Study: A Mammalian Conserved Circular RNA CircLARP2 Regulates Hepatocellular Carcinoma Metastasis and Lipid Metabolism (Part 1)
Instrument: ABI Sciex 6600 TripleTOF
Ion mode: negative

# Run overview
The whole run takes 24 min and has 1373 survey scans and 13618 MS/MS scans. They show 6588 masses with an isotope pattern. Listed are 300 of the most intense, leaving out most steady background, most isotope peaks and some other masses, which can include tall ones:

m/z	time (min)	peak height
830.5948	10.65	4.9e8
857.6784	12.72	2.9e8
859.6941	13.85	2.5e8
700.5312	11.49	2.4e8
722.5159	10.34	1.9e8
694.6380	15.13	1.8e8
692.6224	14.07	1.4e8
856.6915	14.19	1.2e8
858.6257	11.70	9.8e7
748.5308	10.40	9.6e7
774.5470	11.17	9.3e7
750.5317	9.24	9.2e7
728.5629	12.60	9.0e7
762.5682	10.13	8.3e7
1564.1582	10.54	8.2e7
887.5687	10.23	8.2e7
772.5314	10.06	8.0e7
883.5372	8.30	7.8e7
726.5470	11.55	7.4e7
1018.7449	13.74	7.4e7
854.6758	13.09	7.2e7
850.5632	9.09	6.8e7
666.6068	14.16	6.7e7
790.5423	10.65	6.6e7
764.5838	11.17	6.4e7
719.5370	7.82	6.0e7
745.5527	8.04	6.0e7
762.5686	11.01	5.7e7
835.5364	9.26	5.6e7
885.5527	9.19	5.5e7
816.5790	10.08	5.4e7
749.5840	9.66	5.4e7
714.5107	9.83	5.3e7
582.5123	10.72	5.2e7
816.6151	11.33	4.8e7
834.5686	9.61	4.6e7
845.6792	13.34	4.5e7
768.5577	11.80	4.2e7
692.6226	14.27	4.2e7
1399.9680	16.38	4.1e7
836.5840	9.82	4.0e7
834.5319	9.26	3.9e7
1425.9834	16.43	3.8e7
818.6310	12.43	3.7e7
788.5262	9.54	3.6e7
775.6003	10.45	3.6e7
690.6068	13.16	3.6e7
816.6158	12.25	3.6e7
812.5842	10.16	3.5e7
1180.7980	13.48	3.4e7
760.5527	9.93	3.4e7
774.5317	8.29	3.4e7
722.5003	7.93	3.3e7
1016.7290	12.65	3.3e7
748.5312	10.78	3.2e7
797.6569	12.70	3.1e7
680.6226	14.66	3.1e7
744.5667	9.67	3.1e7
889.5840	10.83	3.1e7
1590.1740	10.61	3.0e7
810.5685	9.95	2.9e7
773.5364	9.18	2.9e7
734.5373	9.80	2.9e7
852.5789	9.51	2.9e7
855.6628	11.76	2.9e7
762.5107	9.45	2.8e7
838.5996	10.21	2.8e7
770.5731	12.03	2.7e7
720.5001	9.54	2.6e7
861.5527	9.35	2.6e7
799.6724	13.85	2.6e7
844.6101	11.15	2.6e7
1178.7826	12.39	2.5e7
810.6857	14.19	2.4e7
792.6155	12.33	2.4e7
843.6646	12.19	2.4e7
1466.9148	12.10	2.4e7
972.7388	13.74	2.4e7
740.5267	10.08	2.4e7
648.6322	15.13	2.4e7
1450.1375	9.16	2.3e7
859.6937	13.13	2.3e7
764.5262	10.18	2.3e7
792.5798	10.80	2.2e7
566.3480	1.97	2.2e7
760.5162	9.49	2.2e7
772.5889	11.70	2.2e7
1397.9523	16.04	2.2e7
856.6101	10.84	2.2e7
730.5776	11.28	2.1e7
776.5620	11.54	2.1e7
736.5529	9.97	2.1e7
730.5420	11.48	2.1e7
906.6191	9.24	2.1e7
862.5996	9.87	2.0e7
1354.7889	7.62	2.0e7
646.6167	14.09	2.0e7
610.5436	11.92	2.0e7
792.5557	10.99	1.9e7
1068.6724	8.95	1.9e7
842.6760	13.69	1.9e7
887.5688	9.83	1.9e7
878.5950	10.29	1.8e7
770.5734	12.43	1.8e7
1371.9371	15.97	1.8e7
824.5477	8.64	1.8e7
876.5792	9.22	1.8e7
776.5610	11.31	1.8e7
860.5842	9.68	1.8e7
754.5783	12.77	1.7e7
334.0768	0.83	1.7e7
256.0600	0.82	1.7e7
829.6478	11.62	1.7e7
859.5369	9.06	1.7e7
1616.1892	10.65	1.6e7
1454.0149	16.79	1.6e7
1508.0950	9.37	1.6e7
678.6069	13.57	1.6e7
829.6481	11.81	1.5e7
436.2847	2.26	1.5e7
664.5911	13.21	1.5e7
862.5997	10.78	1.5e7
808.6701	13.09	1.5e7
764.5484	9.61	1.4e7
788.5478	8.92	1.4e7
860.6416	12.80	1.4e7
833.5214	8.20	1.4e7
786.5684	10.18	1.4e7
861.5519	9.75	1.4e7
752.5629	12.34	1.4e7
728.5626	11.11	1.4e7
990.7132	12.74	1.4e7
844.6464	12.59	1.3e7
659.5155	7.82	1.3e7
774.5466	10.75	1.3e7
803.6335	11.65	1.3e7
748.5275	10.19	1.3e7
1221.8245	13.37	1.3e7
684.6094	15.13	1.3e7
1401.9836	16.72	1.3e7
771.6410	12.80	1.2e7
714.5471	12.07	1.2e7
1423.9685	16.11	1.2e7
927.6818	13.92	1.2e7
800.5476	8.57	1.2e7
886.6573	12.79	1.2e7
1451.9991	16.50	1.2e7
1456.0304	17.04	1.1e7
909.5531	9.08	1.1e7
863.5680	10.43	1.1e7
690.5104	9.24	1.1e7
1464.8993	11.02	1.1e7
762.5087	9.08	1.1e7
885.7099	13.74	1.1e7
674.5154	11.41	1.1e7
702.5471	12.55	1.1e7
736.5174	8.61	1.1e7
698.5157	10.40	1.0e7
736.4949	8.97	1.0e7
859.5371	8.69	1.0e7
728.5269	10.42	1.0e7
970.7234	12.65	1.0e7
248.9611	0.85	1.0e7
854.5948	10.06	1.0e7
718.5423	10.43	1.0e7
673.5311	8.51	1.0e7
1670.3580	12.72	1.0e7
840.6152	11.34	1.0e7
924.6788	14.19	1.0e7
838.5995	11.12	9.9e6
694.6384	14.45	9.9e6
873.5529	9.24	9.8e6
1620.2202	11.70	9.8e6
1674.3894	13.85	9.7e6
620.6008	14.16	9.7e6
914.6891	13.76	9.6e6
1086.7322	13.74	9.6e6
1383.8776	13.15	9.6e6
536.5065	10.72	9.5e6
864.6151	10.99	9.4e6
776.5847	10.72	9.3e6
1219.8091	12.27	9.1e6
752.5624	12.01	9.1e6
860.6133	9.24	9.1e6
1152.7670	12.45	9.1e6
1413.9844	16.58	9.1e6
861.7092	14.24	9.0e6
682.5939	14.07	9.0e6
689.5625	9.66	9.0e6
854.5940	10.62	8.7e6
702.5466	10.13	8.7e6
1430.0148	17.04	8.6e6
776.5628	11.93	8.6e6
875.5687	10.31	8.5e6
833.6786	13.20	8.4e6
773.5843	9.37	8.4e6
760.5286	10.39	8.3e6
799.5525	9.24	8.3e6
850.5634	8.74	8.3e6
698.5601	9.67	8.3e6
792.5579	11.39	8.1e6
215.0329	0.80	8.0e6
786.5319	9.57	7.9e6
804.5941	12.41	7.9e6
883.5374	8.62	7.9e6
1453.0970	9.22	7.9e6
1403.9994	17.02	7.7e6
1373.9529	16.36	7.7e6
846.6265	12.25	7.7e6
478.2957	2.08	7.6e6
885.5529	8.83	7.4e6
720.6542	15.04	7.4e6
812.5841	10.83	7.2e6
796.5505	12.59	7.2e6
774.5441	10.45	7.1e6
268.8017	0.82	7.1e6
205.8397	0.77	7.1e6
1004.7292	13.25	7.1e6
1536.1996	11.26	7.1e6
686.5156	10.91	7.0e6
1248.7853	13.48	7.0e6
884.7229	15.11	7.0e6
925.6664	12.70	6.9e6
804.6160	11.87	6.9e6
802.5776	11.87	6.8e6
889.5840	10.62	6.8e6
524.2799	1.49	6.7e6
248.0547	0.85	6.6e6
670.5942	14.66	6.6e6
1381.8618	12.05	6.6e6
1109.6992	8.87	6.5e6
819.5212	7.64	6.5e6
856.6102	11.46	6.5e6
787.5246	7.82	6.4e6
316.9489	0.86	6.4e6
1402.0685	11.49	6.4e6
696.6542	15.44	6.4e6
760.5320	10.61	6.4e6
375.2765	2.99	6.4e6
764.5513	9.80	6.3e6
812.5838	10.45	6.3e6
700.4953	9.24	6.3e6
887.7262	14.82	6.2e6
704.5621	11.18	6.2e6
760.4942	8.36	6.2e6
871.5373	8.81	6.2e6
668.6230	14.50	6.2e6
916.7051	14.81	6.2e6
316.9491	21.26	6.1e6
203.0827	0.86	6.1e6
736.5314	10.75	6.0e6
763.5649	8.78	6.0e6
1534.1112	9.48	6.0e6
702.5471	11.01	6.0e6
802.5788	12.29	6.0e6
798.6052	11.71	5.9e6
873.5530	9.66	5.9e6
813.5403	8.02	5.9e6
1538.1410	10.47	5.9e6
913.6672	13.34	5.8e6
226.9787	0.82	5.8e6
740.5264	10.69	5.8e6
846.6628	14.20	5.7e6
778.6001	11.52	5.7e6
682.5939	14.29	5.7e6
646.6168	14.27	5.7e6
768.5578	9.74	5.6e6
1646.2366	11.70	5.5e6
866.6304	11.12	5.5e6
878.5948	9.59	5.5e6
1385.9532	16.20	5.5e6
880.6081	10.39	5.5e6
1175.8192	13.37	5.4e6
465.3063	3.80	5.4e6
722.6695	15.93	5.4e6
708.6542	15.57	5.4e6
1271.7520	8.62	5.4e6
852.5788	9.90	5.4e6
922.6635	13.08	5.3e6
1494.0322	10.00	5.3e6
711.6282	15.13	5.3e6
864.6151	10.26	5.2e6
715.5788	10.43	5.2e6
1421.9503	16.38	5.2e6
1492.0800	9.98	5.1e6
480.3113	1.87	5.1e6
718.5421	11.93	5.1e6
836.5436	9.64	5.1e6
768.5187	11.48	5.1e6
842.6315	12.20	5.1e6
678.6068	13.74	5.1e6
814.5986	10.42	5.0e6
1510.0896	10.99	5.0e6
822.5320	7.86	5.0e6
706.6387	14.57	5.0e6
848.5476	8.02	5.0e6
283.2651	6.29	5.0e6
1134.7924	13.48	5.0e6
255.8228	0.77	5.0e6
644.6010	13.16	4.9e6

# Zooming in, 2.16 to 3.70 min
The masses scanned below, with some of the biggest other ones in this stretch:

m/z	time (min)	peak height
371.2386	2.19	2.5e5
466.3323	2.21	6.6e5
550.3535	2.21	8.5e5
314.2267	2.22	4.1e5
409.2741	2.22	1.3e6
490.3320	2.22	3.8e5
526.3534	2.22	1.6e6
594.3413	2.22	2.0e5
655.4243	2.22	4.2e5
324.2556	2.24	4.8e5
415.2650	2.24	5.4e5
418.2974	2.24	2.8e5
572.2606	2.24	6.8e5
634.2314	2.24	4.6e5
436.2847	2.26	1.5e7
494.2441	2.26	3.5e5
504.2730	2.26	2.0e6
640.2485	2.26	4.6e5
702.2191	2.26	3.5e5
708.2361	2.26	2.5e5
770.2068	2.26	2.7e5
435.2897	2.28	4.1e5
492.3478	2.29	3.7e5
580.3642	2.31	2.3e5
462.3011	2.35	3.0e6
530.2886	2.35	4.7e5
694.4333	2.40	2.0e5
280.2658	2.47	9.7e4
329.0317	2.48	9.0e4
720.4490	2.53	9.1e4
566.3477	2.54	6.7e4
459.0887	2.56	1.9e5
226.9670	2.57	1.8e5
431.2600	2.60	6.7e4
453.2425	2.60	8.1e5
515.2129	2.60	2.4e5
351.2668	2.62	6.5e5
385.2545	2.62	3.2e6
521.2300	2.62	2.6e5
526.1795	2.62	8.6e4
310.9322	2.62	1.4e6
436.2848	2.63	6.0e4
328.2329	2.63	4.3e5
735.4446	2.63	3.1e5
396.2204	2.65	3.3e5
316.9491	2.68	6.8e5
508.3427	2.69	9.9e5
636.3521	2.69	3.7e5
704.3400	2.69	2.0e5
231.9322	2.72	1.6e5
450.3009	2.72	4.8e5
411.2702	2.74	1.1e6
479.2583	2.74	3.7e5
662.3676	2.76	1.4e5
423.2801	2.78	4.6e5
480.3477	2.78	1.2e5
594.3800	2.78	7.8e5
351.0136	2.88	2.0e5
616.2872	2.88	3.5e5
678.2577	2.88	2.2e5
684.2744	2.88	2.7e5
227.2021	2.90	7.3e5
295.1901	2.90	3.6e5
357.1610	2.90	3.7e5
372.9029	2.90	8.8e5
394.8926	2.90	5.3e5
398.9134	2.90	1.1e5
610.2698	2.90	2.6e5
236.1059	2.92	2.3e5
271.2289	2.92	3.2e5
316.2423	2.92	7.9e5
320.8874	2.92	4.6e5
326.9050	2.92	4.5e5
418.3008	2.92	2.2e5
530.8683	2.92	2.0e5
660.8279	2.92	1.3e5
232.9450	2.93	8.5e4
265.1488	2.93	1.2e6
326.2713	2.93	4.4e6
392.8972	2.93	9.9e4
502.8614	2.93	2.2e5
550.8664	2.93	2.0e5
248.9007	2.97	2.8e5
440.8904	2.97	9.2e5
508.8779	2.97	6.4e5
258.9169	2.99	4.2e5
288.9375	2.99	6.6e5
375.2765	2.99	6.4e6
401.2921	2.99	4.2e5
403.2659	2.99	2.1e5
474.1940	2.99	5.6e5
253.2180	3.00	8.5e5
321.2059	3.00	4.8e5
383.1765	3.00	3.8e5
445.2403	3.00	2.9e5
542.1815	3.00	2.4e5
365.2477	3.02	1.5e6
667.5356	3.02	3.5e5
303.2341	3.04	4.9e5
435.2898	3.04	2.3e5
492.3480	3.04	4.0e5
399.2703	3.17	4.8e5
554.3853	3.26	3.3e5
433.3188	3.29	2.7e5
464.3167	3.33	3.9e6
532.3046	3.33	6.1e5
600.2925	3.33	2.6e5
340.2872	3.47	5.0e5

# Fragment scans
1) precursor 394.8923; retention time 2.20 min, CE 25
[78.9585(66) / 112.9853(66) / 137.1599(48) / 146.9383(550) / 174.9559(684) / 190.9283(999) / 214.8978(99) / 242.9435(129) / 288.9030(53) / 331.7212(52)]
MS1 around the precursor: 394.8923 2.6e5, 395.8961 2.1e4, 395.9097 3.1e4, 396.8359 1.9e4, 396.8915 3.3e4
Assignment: Reads as inorganic or metal-containing ion. Estimated probability 0.80.

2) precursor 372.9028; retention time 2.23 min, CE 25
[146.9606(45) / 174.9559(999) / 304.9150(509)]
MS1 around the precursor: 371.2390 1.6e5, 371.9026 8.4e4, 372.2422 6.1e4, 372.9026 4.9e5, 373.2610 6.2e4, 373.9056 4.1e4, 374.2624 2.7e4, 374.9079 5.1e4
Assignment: Reads as inorganic or metal-containing ion. Estimated probability 0.80.

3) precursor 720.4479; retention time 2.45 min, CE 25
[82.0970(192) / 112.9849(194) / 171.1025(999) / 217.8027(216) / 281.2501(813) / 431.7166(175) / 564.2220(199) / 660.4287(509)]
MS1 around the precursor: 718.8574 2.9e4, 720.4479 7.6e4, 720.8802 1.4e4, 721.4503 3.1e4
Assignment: Ion formula probably C36H67NO11P-.
Annotated peaks:
281.2501 C18H33O2-
171.1025 C9H15O3-

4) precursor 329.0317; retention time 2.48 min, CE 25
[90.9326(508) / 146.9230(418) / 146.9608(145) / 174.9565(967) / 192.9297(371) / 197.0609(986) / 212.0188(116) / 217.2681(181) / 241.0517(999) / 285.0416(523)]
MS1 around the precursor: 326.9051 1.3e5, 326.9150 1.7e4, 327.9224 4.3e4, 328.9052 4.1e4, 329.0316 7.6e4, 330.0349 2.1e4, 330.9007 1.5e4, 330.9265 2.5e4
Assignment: Likely formula C16H10O8 ([M-H]-, ion C16H9O8-). Much of the strong signal is not assigned to this ion.

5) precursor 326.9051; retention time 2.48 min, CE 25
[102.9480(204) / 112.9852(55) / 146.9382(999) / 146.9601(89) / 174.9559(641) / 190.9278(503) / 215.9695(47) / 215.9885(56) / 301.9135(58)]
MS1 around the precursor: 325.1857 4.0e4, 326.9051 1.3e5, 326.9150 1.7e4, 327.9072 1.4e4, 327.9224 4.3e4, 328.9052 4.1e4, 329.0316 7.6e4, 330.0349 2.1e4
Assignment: Reads as inorganic or metal-containing ion. Estimated probability 0.80.

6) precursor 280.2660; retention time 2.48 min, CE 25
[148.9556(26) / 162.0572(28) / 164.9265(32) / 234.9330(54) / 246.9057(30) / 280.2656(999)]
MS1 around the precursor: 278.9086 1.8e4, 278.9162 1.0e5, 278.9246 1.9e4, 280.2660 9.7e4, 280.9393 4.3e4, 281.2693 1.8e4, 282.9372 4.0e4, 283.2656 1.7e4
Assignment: The ion is C18H34NO-. Possibly formed in the source.

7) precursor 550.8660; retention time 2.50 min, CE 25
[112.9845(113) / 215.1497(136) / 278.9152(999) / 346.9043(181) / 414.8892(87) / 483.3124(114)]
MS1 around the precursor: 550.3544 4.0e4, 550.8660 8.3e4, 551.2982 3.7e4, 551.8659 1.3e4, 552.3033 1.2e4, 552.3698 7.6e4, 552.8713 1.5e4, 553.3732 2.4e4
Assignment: Reads as inorganic or metal-containing ion. Estimated probability 0.80.

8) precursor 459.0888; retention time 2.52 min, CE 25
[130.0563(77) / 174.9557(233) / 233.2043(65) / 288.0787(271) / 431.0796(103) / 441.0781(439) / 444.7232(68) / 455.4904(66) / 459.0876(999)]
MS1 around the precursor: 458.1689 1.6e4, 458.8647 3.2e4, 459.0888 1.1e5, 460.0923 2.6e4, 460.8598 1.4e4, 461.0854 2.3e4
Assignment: Tentatively Cc1ccc([N+](=O)[O-])cc1N=Nc1c(O)c(C(=O)Nc2ccc(Cl)cc2)cc2ccccc12 (C24H17ClN4O4, [M-H]-). This scan alone may not settle the call. Estimated probability 0.59.
Annotated peaks:
459.0876 C24H16ClN4O4- (precursor)
441.0781 C24H14ClN4O3- (H2O lost)
288.0787 C17H10N3O2-
174.9557 C4ClN2O4-
Structure candidates for C24H17ClN4O4 [M-H]-, most likely first:
Cc1ccc([N+](=O)[O-])cc1N=Nc1c(O)c(C(=O)Nc2ccc(Cl)cc2)cc2ccccc12: 0.59
something else: 0.41

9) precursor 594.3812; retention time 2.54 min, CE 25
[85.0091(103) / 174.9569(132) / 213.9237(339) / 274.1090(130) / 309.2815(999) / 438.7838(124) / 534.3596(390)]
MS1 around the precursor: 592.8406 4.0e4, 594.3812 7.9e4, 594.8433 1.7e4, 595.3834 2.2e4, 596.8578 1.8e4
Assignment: Fragments are those of a lysophosphatidylcholine. Mass fits LPC 20:1, C28H56NO7P, as [M+HCOO]-. Double-bond position and branching are not determined.
Annotated peaks:
534.3596 C27H53NO7P- (C2H4O2 lost)
309.2815 C20H37O2-
274.1090 C15H16NO4-

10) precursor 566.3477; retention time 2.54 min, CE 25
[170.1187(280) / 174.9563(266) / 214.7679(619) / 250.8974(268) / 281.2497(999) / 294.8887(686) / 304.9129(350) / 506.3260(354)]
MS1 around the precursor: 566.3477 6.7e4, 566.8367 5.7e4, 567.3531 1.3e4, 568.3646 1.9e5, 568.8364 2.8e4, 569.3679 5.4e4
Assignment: Fragments are those of a lysophosphatidylcholine. Mass fits LPC 18:1, C26H52NO7P, as [M+HCOO]-. Double-bond position and branching are not determined.
Annotated peaks:
506.3260 C25H49NO7P- (C2H4O2 lost)
281.2497 C18H33O2-
170.1187 C9H16NO2-

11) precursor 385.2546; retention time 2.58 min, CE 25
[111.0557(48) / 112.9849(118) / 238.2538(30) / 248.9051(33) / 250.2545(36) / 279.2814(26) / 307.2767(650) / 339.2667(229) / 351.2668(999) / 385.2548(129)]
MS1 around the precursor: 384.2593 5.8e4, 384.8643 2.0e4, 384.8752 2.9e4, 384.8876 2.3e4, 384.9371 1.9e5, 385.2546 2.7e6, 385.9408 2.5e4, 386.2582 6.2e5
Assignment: The ion is C20H37N2O3S-. Estimated probability 0.97. Class: Carboxylic acids and derivatives.
Annotated peaks:
385.2548 C20H37N2O3S- (precursor)
351.2668 C20H35N2O3- (H2S lost)
339.2667 C19H35N2O3- (CH2S lost)
307.2767 C19H35N2O- (CH2O2S lost)

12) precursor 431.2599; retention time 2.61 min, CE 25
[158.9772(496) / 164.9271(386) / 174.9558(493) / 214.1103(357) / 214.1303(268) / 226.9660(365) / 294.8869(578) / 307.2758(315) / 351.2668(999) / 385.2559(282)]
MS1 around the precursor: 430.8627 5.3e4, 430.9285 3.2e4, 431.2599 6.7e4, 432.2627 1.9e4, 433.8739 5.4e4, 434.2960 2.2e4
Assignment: Elutes with scan 11, and together they fit one molecule, C20H38N2O3S, as [M-H]- there and [M+HCOO]- here. That would make the ion C21H39N2O5S-.

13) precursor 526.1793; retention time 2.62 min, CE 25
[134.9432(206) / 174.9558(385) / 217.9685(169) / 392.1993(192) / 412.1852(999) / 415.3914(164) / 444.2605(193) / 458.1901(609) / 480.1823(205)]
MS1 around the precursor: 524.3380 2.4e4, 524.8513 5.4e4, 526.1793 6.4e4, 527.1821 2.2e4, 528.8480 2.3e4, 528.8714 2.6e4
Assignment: Ion formula probably C25H27F2N3NaO6-. This ion alone may not settle the call. Estimated probability 0.71.
Annotated peaks:
458.1901 C24H26F2N3O4- (CHNaO2 lost)
412.1852 C23H24F2N3O2-

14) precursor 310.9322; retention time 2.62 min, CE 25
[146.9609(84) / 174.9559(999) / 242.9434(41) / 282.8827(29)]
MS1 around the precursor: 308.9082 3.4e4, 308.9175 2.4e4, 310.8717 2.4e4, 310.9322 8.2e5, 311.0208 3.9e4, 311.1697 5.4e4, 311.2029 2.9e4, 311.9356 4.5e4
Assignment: Reads as inorganic or metal-containing ion. Estimated probability 0.80.

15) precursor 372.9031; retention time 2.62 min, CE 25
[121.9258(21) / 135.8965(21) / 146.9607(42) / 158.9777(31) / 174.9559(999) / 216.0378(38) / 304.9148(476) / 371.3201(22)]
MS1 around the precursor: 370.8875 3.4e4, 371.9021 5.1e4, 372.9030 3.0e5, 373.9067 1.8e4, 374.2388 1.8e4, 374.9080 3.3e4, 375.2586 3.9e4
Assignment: Reads as inorganic or metal-containing ion. Estimated probability 0.80.

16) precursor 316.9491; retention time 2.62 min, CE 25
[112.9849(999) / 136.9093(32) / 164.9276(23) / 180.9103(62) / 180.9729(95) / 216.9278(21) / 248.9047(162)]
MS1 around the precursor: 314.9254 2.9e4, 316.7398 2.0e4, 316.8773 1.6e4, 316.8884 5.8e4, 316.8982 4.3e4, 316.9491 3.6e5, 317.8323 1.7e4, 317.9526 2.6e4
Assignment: Reads as inorganic or metal-containing ion. Estimated probability 0.80.

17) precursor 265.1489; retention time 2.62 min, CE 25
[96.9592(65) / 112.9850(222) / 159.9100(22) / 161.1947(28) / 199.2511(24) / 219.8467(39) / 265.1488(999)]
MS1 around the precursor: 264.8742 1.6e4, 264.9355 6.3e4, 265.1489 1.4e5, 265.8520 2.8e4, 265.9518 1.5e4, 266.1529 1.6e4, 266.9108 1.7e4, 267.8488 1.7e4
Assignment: Ion formula probably C12H25O4S-.

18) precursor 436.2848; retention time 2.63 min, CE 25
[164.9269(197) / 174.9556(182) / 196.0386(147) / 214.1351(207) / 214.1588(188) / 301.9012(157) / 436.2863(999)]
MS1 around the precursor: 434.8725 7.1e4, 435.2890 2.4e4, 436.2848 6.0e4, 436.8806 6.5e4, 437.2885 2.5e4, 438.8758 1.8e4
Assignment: Ion formula probably C21H43NO6P-. This scan alone may not settle the call.

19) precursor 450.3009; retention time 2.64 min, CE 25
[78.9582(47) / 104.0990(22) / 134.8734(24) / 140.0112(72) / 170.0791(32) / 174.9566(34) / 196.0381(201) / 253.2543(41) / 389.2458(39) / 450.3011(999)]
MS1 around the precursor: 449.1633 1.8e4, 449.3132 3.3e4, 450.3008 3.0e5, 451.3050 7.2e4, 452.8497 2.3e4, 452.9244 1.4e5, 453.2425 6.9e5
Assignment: The ion is C22H45NO6P-. Estimated probability 1.00.
Annotated peaks:
450.3011 C22H45NO6P- (precursor)
253.2543 C17H33O-
196.0381 C5H11NO5P-
140.0112 C2H7NO4P-

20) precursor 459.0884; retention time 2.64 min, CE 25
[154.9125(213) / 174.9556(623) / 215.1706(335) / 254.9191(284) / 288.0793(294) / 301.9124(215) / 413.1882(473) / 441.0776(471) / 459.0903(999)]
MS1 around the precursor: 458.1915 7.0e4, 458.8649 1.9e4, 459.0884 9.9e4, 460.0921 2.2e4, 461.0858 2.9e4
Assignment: Tentatively Cc1ccc([N+](=O)[O-])cc1N=Nc1c(O)c(C(=O)Nc2ccc(Cl)cc2)cc2ccccc12 (C24H17ClN4O4, [M-H]-).

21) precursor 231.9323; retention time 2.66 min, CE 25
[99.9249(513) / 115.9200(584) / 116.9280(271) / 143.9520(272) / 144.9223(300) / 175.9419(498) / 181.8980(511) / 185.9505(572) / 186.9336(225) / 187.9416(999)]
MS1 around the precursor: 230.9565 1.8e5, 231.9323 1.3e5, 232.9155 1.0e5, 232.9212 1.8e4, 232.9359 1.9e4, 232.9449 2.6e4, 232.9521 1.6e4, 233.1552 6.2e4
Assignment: Reads as inorganic or metal-containing ion. Estimated probability 0.80.

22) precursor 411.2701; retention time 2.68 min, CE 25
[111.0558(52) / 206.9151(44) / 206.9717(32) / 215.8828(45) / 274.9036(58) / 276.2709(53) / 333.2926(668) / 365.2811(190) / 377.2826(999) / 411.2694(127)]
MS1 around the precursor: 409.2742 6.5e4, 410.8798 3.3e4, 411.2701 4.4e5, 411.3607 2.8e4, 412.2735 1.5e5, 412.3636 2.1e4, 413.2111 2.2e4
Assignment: Likely formula C22H40N2O3S ([M-H]-, ion C22H39N2O3S-). Estimated probability 0.91.
Annotated peaks:
411.2694 C22H39N2O3S- (precursor)
377.2826 C22H37N2O3- (H2S lost)
365.2811 C21H37N2O3- (CH2S lost)
333.2926 C21H37N2O- (CH2O2S lost)
276.2709 C19H34N-
111.0558 C5H7N2O-

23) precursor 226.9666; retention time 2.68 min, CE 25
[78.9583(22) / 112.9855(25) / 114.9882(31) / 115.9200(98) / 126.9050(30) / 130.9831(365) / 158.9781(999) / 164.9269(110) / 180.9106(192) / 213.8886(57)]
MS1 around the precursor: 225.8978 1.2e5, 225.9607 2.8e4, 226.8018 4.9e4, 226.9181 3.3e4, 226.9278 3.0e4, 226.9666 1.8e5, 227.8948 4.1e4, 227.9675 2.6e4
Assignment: Reads as inorganic or metal-containing ion. Estimated probability 0.80.

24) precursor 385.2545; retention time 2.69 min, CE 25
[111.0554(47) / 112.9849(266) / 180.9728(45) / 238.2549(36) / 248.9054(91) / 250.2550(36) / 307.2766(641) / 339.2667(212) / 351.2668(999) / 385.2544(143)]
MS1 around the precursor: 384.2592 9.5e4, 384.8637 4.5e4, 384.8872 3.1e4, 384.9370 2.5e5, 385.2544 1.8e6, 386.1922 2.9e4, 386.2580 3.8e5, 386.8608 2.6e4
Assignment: Likely formula C20H38N2O3S ([M-H]-, ion C20H37N2O3S-). Estimated probability 0.97.
Annotated peaks:
385.2544 C20H37N2O3S- (precursor)
351.2668 C20H35N2O3- (H2S lost)
339.2667 C19H35N2O3- (CH2S lost)
307.2766 C19H35N2O- (CH2O2S lost)
Structure candidates for C20H38N2O3S [M-H]-, most likely first:
CCCCCCCCCCCCCCC1NC(C(=O)NCC(=O)O)CS1 (in silico): 0.13
CCCCCCC=CCCCCCCCNC(CS)C(=O)NCC(=O)O (in silico): 0.03
something else: 0.84

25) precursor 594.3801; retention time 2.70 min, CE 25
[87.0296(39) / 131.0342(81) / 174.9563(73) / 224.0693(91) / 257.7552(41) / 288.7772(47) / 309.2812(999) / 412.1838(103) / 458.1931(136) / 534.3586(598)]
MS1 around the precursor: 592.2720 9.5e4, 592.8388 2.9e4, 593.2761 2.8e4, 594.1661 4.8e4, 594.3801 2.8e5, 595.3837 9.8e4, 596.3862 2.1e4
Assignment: lysophosphatidylcholine; LPC 20:1; C28H56NO7P; [M+HCOO]-.
Annotated peaks:
534.3586 C27H53NO7P- (C2H4O2 lost)
309.2812 C20H37O2-
224.0693 C7H15NO5P-

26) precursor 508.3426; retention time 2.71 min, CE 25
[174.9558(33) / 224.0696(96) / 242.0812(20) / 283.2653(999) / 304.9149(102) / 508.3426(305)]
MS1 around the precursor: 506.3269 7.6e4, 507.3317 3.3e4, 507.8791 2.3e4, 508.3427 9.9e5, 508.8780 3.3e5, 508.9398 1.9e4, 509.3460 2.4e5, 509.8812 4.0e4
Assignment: The ion is C25H51NO7P-. Estimated probability 1.00.
Annotated peaks:
508.3426 C25H51NO7P- (precursor)
283.2653 C18H35O2-
224.0696 C7H15NO5P-

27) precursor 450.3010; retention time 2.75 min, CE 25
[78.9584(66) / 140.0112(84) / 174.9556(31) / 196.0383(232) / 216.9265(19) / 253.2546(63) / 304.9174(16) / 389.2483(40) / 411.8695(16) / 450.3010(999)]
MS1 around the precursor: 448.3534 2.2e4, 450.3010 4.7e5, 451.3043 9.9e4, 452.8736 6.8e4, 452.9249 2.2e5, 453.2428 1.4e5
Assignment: The ion is C22H45NO6P-. Estimated probability 1.00.
Annotated peaks:
450.3010 C22H45NO6P- (precursor)
389.2483 C20H38O5P- (C2H7NO lost)
253.2546 C17H33O-
196.0383 C5H11NO5P-
78.9584 O3P-

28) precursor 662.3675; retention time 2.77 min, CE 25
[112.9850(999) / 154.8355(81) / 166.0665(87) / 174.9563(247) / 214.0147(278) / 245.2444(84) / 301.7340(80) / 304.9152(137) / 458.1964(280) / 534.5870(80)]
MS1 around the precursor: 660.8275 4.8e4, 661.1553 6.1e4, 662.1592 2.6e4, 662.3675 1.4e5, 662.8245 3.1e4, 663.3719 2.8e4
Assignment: This mass peaks at the same time as that of scan 9, and together they fit one molecule, C28H56NO7P, as [M+HCOO]- there and [M+HCOO+HCOONa]- here. The ion is then C30H58NNaO11P-.
Annotated peaks:
166.0665 C12H8N-
112.9850 C2H2NaO4-

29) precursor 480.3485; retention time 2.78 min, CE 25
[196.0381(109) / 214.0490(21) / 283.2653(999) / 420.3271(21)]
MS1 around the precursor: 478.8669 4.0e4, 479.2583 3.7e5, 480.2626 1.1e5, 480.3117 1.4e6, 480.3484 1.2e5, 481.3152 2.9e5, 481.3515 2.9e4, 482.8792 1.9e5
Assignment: Formula candidates: C24H51NO6P-, score 0.60. Top candidate: [M-H]- of C24H52NO6P. Under C24H51NO6P-: peaks explained: 283.2653 C18H35O2-, 196.0381 C5H11NO5P-. The spectrum may be mixed.

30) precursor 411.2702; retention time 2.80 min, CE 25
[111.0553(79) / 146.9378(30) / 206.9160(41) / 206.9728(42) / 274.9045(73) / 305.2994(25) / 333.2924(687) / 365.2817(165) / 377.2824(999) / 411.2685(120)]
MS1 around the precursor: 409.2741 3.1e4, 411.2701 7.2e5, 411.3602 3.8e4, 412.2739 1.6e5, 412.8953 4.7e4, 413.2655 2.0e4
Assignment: Likely formula C22H40N2O3S ([M-H]-, ion C22H39N2O3S-). Estimated probability 0.91.
Annotated peaks:
411.2685 C22H39N2O3S- (precursor)
377.2824 C22H37N2O3- (H2S lost)
365.2817 C21H37N2O3- (CH2S lost)
333.2924 C21H37N2O- (CH2O2S lost)

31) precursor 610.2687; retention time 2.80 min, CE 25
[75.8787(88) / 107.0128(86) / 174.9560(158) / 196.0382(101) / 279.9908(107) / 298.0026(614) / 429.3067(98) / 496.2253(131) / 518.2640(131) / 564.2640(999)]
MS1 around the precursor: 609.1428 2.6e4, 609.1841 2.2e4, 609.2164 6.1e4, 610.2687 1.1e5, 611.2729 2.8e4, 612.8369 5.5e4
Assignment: Formula candidates: C25H46N3O10P2-, score 0.19.

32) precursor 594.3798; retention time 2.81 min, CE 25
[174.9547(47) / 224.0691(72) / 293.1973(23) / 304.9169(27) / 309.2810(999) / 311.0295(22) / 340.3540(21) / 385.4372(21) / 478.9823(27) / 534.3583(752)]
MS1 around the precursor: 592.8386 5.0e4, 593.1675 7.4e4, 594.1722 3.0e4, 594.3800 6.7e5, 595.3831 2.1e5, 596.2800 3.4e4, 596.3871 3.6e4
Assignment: Fragments are those of a lysophosphatidylcholine. Mass fits LPC 20:1, C28H56NO7P, as [M+HCOO]-.
Annotated peaks:
534.3583 C27H53NO7P- (C2H4O2 lost)
309.2810 C20H37O2-
224.0691 C7H15NO5P-

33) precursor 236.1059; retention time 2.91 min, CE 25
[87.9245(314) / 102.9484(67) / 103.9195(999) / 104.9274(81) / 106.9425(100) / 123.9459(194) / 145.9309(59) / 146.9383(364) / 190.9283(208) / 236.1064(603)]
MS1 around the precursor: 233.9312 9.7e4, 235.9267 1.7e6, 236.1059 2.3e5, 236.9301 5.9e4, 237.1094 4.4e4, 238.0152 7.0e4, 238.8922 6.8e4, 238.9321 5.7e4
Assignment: Reads as inorganic or metal-containing ion. Estimated probability 0.80. The spectrum may be mixed.

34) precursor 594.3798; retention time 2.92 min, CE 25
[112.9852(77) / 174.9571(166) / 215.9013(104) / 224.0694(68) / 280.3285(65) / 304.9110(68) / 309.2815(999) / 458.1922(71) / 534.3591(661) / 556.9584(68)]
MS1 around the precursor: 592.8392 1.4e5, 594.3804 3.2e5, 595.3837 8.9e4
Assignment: Level 3: LPC 20:1 | C28H56NO7P | [M+HCOO]-.
Annotated peaks:
534.3591 C27H53NO7P- (C2H4O2 lost)
309.2815 C20H37O2-
224.0694 C7H15NO5P-

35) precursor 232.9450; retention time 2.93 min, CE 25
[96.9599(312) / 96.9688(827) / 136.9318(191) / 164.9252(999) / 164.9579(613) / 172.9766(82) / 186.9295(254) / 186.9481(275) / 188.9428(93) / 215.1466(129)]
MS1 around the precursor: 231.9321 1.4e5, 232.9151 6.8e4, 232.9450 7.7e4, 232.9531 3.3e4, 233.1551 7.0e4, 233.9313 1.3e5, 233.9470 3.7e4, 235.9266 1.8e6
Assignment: Reads as inorganic or metal-containing ion. Estimated probability 0.80. The spectrum may be mixed.

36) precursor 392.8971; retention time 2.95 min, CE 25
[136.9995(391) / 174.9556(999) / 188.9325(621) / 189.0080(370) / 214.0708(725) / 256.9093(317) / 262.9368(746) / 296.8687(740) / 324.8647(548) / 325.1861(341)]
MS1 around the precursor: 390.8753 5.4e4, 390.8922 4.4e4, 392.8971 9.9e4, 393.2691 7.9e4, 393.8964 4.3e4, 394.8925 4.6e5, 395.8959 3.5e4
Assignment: Reads as inorganic or metal-containing ion. Estimated probability 0.65.

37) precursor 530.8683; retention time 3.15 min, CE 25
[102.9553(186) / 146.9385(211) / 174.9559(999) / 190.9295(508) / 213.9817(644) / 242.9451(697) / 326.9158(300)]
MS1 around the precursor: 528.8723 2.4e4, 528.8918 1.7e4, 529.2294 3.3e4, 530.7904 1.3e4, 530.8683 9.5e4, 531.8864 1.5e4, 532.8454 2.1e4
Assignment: Reads as inorganic or metal-containing ion. Estimated probability 0.80.

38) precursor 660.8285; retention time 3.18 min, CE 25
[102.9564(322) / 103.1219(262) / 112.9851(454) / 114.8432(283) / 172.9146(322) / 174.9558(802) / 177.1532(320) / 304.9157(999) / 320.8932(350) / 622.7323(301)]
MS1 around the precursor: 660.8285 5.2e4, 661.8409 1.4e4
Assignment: Reads as inorganic or metal-containing ion. Estimated probability 0.65.

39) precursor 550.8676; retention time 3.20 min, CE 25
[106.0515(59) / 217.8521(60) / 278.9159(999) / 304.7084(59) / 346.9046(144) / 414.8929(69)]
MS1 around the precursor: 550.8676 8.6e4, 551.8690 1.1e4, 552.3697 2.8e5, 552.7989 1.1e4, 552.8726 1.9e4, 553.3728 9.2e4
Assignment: Reads as inorganic or metal-containing ion. Estimated probability 0.80.

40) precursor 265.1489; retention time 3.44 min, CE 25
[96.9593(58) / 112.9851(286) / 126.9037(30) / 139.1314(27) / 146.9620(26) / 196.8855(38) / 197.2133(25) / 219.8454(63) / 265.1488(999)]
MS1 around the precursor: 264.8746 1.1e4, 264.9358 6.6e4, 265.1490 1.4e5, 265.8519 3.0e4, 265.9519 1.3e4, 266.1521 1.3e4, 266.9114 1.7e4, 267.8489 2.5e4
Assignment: Ion formula probably C12H25O4S-.

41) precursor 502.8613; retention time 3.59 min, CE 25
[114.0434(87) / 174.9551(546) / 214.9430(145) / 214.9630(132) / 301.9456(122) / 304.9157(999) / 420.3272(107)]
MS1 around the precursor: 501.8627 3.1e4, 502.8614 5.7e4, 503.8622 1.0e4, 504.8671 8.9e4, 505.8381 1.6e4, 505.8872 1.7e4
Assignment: Reads as inorganic or metal-containing ion. Estimated probability 0.65.

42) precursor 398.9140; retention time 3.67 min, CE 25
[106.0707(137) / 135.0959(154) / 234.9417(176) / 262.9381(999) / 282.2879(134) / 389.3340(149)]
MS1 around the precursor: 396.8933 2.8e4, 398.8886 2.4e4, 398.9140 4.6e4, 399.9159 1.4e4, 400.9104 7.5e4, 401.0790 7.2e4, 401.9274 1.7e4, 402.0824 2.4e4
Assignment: Reads as inorganic or metal-containing ion. This scan alone may not settle the call. Estimated probability 0.78.

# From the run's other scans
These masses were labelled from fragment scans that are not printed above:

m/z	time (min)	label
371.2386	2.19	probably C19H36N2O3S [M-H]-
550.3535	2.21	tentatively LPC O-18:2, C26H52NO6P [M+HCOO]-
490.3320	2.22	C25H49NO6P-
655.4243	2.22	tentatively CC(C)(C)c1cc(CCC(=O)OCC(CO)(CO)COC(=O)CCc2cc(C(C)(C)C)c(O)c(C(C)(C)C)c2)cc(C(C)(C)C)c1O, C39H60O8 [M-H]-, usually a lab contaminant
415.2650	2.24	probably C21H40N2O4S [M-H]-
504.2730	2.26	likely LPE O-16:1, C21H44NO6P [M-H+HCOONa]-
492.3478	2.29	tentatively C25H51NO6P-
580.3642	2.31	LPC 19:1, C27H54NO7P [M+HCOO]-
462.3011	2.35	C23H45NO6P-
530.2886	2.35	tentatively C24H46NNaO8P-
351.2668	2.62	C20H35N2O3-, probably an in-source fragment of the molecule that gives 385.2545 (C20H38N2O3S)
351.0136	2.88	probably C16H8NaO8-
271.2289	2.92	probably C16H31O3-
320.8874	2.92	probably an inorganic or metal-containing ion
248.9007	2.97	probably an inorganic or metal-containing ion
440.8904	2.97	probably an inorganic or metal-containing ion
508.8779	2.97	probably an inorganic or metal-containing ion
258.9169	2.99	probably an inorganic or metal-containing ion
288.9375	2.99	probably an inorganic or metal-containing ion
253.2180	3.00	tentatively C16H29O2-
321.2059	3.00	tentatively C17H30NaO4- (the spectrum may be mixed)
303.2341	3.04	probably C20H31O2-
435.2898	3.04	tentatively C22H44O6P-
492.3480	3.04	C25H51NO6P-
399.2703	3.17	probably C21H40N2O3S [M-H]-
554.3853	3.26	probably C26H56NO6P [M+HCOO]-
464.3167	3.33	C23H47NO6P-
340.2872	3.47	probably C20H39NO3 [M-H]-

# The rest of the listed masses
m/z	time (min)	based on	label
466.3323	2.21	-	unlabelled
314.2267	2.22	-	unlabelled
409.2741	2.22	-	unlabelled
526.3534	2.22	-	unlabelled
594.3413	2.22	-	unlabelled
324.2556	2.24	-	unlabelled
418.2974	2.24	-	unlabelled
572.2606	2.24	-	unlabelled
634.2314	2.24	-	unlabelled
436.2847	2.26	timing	probably [M-H]- of the molecule that gives 504.2730 (likely LPE O-16:1)
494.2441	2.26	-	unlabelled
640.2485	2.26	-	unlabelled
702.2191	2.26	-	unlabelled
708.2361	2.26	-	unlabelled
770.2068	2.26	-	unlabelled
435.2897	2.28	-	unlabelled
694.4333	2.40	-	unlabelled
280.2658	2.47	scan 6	probably C18H34NO-
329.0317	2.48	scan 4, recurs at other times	probably C16H10O8 [M-H]- (the spectrum may be mixed) (perhaps background, or a peak's tail)
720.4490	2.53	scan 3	tentatively C36H67NO11P-
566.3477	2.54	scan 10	LPC 18:1, C26H52NO7P [M+HCOO]-
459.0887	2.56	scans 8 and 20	tentatively Cc1ccc([N+](=O)[O-])cc1N=Nc1c(O)c(C(=O)Nc2ccc(Cl)cc2)cc2ccccc12, C24H17ClN4O4 [M-H]-
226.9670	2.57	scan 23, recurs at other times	probably an inorganic or metal-containing ion (perhaps background, or a peak's tail)
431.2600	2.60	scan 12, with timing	probably [M+HCOO]- of the molecule that gives 385.2545 (C20H38N2O3S)
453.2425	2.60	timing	probably [M-H+HCOONa]- of the molecule that gives 385.2545 (C20H38N2O3S)
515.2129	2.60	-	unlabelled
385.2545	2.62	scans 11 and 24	probably C20H38N2O3S [M-H]-
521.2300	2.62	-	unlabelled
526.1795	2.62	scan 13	tentatively C25H27F2N3NaO6-
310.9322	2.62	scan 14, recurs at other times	probably an inorganic or metal-containing ion (perhaps background, or a peak's tail)
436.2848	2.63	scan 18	tentatively C21H43NO6P-
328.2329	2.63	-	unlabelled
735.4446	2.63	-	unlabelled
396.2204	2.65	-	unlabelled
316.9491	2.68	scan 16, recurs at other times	probably an inorganic or metal-containing ion (perhaps background, or a peak's tail)
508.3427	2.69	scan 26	C25H51NO7P-
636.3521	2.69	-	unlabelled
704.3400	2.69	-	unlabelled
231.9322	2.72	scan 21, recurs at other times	probably an inorganic or metal-containing ion (perhaps background, or a peak's tail)
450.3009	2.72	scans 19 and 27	C22H45NO6P-
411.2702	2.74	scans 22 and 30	probably C22H40N2O3S [M-H]-
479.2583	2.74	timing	probably [M-H+HCOONa]- of the molecule that gives 411.2702 (C22H40N2O3S)
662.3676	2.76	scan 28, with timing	probably [M+HCOO+HCOONa]- of the molecule that gives 594.3800 (LPC 20:1)
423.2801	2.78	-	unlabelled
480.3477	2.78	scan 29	unlabelled
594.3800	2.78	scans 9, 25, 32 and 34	LPC 20:1, C28H56NO7P [M+HCOO]-
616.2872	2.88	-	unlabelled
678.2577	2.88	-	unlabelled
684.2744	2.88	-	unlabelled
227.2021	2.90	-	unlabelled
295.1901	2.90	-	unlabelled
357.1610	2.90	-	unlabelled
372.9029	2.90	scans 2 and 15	probably an inorganic or metal-containing ion
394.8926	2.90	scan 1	probably an inorganic or metal-containing ion
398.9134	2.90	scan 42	probably an inorganic or metal-containing ion
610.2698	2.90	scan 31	unlabelled
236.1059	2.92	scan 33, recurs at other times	probably an inorganic or metal-containing ion (perhaps background, or a peak's tail)
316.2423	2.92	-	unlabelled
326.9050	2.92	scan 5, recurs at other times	probably an inorganic or metal-containing ion (perhaps background, or a peak's tail)
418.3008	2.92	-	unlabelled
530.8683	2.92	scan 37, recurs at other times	probably an inorganic or metal-containing ion (perhaps background, or a peak's tail)
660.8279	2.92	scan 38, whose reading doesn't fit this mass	unlabelled
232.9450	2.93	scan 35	probably an inorganic or metal-containing ion
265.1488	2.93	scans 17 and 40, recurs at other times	tentatively C12H25O4S- (perhaps background, or a peak's tail)
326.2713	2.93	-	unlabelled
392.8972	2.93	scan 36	probably an inorganic or metal-containing ion
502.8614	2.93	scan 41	probably an inorganic or metal-containing ion
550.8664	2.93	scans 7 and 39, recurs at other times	probably an inorganic or metal-containing ion (perhaps background, or a peak's tail)
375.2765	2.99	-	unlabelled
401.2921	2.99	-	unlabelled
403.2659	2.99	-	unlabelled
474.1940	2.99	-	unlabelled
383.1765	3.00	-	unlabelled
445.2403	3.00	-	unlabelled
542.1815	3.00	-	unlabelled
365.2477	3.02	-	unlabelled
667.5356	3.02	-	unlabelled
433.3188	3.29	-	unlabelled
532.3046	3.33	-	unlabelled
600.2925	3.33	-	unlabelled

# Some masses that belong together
- At 2.26 min, 2 masses probably come from one molecule, likely LPE O-16:1 (C21H44NO6P): 504.2730 [M-H+HCOONa]- and 436.2847 [M-H]-.
- At 2.62 min, 4 masses probably come from one molecule, C20H38N2O3S: 385.2545 [M-H]-, 431.2600 [M+HCOO]-, 453.2425 [M-H+HCOONa]- and 351.2668 fragment.
- At 2.74 min, 2 masses probably come from one molecule, C22H40N2O3S: 411.2702 [M-H]- and 479.2583 [M-H+HCOONa]-.
- At 2.78 min, 2 masses probably come from one molecule, LPC 20:1 (C28H56NO7P): 594.3800 [M+HCOO]- and 662.3676 [M+HCOO+HCOONa]-.